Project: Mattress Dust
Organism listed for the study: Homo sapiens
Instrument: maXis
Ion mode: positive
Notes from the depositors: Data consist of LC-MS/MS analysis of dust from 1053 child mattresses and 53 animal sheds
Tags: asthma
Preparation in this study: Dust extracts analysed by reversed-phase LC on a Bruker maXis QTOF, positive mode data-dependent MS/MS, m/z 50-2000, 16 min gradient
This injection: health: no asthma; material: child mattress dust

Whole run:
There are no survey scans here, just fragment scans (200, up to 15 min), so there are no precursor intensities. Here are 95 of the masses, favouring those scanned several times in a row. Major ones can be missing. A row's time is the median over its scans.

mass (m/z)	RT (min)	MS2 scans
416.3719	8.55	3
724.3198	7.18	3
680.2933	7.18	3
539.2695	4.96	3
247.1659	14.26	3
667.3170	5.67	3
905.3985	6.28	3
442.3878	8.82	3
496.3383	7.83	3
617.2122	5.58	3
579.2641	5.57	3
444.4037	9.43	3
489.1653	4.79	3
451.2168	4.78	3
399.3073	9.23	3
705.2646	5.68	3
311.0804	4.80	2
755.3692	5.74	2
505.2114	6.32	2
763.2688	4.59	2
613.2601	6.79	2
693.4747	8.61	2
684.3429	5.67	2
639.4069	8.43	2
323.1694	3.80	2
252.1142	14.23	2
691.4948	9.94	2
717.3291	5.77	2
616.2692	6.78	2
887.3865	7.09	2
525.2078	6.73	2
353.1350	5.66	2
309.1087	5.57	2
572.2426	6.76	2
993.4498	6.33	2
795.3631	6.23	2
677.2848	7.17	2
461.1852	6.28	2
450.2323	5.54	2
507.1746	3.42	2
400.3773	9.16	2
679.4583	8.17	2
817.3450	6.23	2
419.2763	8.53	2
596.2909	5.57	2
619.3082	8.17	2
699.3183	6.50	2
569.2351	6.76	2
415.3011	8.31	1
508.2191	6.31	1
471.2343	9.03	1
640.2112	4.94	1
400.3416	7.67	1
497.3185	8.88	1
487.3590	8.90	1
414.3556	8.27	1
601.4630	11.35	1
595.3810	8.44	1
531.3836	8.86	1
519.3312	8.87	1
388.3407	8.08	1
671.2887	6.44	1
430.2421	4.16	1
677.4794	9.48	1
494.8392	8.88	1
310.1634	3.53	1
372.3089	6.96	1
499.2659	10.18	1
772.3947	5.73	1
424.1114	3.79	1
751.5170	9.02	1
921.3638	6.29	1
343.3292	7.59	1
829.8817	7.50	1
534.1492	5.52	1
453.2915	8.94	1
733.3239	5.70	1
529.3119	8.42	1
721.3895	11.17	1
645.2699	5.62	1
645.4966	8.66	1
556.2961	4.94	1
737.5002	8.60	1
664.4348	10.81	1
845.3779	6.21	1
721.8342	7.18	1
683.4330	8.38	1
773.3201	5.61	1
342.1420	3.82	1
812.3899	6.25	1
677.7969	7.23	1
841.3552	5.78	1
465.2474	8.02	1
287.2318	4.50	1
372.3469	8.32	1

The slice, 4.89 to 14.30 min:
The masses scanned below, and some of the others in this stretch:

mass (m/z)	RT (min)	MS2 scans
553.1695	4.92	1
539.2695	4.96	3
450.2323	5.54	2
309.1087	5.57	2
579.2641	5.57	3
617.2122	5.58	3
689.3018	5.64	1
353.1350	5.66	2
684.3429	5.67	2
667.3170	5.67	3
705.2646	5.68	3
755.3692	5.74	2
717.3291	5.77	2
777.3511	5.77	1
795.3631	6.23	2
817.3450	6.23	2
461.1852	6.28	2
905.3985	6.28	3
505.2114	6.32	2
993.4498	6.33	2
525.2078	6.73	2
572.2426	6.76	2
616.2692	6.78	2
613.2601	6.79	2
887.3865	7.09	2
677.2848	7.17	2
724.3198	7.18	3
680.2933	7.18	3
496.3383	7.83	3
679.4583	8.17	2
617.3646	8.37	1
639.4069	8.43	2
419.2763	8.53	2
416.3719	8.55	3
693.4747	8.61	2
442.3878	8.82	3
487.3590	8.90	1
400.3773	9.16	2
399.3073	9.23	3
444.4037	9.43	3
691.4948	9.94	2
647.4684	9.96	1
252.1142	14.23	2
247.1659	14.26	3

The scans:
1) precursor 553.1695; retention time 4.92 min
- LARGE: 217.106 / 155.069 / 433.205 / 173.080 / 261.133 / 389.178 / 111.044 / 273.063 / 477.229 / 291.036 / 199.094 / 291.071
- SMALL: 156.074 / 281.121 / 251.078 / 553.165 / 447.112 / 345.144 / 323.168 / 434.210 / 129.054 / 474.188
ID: Tentative formulas, best first: C29H29O11+ 0.19. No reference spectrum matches.

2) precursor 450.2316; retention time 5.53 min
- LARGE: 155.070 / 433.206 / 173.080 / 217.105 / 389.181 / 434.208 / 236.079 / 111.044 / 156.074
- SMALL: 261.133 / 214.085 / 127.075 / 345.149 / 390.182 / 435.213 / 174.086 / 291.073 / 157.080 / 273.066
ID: Likely 1,4,7,14,17,20-hexaoxacyclohexacosane-8,13,21,26-tetrone, O=C1CCCCC(=O)OCCOCCOC(=O)CCCCC(=O)OCCOCCO1 (C20H32O10, [M+NH4]+). Class: Carboxylic acids and derivatives.
Fragment ions: 433.206 = C20H33O10+; 389.181 = C18H29O9+; 261.133 = C12H21O6+; 236.079 = C8H14NO7+; 217.105 = C10H17O5+; 214.085 = C13H12NO2+; 173.080 = C8H13O4+; 127.075 = C7H11O2+; 111.044 = C6H7O2+
Chance of each structure for C20H32O10 [M+NH4]+: 1,4,7,14,17,20-hexaoxacyclohexacosane-8,13,21,26-tetrone, O=C1CCCCC(=O)OCCOCCOC(=O)CCCCC(=O)OCCOCCO1 0.72; other 0.28

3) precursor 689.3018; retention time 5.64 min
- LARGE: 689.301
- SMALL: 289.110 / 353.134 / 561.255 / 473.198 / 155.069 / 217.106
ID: Likely formula C30H50O16 ([M+Na]+, ion C30H50NaO16+). Class: Carboxylic acids and derivatives. Another ion of the same compound would help confirm this.

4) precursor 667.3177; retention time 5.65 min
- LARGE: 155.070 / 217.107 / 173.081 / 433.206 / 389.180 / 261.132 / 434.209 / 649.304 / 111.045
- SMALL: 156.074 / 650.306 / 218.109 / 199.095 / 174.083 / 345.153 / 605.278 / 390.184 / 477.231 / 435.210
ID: Comes out with scan 3, and the two masses fit one molecule, C30H50O16, as [M+Na]+ there and [M+H]+ here. So this ion is probably C30H51O16+.
Fragment ions: 649.304 = C30H49O15+; 605.278 = C28H45O14+; 433.206 = C20H33O10+; 389.180 = C18H29O9+; 345.153 = C16H25O8+; 261.132 = C12H21O6+; 217.107 = C10H17O5+; 199.095 = C10H15O4+; 173.081 = C8H13O4+; 111.045 = C6H7O2+

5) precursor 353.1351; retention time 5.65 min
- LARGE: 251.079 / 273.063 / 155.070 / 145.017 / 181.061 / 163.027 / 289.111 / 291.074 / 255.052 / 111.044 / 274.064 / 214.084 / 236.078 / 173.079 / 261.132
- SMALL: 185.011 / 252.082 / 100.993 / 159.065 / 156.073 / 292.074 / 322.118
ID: Tentative formulas, best first: C12H25N4O4S2+ 0.29. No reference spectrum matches.

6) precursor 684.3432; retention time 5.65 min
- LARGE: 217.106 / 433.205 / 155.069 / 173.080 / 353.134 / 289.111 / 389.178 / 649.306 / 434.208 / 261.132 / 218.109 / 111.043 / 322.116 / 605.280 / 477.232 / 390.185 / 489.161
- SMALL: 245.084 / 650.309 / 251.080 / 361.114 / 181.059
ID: Comes out with scan 3, and together they fit one molecule, C30H50O16, as [M+Na]+ there and [M+NH4]+ here. So this ion is probably C30H54NO16+.
Fragment ions: 649.306 = C30H49O15+; 605.280 = C28H45O14+; 477.232 = C22H37O11+; 433.205 = C20H33O10+; 389.178 = C18H29O9+; 361.114 = C15H21O10+; 322.116 = C12H20NO9+; 289.111 = C9H21O10+; 261.132 = C12H21O6+; 217.106 = C10H17O5+; 173.080 = C8H13O4+; 111.043 = C6H7O2+
Chance of each structure for C30H50O16 [M+NH4]+: O=C(CCCCC(=O)OCCOCCOC(=O)CCCCC(=O)OCCOCCOC(=O)CCCCC(=O)OCCO)OCCO (in silico) 0.07; O=C(O)CCCCC(=O)OCCOCCOC(=O)CCCCC(=O)OCCOCCOC(=O)CCCCC(=O)OCCOCCO (in silico) 0.06; other 0.87

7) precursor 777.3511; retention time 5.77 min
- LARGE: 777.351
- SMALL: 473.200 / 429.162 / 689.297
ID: Composition C34H58NaO18+; not identified further. Another ion of the same compound would help confirm this.

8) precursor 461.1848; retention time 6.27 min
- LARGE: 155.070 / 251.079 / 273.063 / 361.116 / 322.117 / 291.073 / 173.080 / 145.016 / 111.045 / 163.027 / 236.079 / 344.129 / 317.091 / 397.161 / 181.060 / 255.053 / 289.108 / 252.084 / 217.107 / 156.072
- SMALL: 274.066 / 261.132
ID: Tentative formulas, best first: C22H29N4O5S+ 0.15. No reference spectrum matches.

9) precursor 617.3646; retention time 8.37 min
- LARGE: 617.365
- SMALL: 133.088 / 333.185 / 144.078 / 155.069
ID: Best ion formula, uncertain: C33H54NaO9+. Another ion of the same compound would help confirm this.

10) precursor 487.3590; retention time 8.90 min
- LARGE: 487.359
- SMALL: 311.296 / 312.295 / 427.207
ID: Best ion formula, uncertain: C25H52NaO7+. Another ion of the same compound would help confirm this.

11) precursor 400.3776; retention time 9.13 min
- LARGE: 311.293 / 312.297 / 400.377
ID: Tentatively 2-hydroxyethyl-dimethyl-(2-octadecanoyloxyethyl)azanium, CCCCCCCCCCCCCCCCCC(=O)OCC[N+](C)(C)CCO or a related isomer (C24H50NO3, [M]+).
Fragment ions: 400.377 = C24H50NO3+ precursor; 311.293 = C20H39O2+

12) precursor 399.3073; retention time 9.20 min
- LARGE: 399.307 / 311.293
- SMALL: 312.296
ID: Tentatively 2-[2-[2-(2-tridecan-7-yloxyethoxy)ethoxy]ethoxy]ethanol, CCCCCCC(CCCCCC)OCCOCCOCCOCCO or a related isomer (C21H44O5, [M+Na]+). Class: Organooxygen compounds. Another ion of the same compound would help confirm this.
Fragment ions: 399.307 = C21H44NaO5+ precursor; 311.293 = C20H39O2+

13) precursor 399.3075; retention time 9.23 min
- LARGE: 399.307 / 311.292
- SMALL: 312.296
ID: Tentatively 2-[2-[2-(2-tridecan-7-yloxyethoxy)ethoxy]ethoxy]ethanol, CCCCCCC(CCCCCC)OCCOCCOCCOCCO or a related isomer (C21H44O5, [M+Na]+). Class: Organooxygen compounds. Another ion of the same compound would help confirm this.
Fragment ions: 399.307 = C21H44NaO5+ precursor; 311.292 = C20H39O2+

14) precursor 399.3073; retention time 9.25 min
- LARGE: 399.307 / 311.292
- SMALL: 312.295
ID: Tentatively 2-[2-[2-(2-tridecan-7-yloxyethoxy)ethoxy]ethoxy]ethanol, CCCCCCC(CCCCCC)OCCOCCOCCOCCO or a related isomer (C21H44O5, [M+Na]+). Class: Organooxygen compounds. Another ion of the same compound would help confirm this.
Fragment ions: 399.307 = C21H44NaO5+ precursor; 311.292 = C20H39O2+

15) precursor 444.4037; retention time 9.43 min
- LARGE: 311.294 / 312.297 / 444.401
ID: Best ion formula, uncertain: C26H54NO4+.
Fragment ions: 444.401 = C26H54NO4+ precursor; 311.294 = C20H39O2+
Chance of each structure for C26H54NO4 [M]+: CCCCCCCCCCCCCCCCCC(=O)OCC[N+](C)(C)CCOCCO (in silico) 0.11; other 0.89

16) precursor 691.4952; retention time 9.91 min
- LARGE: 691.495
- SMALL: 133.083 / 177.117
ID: Best ion formula, uncertain: C35H72NaO11+. Another ion of the same compound would help confirm this.

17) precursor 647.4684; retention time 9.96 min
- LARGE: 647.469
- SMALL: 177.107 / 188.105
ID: Best ion formula, uncertain: C33H68NaO10+. A better scan would help confirm this.

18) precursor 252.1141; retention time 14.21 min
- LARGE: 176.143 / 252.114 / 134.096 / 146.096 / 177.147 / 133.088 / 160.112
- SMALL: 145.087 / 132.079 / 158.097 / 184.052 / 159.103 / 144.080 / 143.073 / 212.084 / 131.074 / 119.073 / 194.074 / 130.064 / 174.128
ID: By mass alone: 158.097 C11H12N+. Tentative formulas, best first: C14H19ClNO+ 0.41. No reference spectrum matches.

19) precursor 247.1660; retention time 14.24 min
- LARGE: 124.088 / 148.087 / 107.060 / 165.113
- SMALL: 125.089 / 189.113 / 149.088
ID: Best ion formula, uncertain: C12H19N6+.
Fragment ions: 189.113 = C10H13N4+; 165.113 = C8H13N4+; 148.087 = C8H10N3+; 124.088 = C6H10N3+; 107.060 = C6H7N2+

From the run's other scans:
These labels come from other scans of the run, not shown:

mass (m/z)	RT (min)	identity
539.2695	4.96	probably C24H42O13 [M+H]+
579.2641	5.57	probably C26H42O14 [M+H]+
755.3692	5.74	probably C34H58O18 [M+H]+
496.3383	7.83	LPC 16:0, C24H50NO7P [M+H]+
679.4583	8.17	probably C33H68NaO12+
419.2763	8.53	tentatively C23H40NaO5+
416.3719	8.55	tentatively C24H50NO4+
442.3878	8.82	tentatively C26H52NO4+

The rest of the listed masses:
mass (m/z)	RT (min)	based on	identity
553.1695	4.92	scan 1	unknown
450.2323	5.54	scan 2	likely 1,4,7,14,17,20-hexaoxacyclohexacosane-8,13,21,26-tetrone, C20H32O10 [M+NH4]+, usually a lab contaminant
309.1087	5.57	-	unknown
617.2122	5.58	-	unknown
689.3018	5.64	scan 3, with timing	probably [M+Na]+ of the molecule that gives 667.3170 (C30H50O16)
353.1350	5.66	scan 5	unknown
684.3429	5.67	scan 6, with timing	probably [M+NH4]+ of the molecule that gives 667.3170 (C30H50O16)
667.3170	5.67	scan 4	probably C30H50O16 [M+H]+
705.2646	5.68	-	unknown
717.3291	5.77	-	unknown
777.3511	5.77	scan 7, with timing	probably [M+Na]+ of the molecule that gives 755.3692 (C34H58O18)
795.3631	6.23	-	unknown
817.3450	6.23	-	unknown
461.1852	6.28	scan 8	unknown
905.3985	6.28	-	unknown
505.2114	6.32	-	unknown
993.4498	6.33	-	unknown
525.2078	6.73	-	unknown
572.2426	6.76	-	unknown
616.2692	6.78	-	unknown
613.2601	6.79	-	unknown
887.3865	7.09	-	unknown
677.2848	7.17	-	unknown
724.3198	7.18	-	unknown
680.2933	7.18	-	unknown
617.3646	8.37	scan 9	tentatively C33H54NaO9+
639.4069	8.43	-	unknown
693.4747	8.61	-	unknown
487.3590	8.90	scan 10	tentatively C25H52NaO7+
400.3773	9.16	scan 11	tentatively 2-hydroxyethyl-dimethyl-(2-octadecanoyloxyethyl)azanium or an isomer, C24H50NO3 [M]+, usually a lab contaminant
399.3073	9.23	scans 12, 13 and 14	tentatively 2-[2-[2-(2-tridecan-7-yloxyethoxy)ethoxy]ethoxy]ethanol or an isomer, C21H44O5 [M+Na]+, usually a lab contaminant
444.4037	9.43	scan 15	tentatively C26H54NO4+
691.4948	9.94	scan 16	tentatively C35H72NaO11+
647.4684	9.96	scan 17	tentatively C33H68NaO10+
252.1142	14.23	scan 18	unknown
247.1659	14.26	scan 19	tentatively C12H19N6+

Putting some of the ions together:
- At 5.67 min, 3 masses probably come from one molecule, C30H50O16: 667.3170 [M+H]+, 689.3018 [M+Na]+ and 684.3429 [M+NH4]+.
- At 5.74 min, 2 masses probably come from one molecule, C34H58O18: 755.3692 [M+H]+ and 777.3511 [M+Na]+.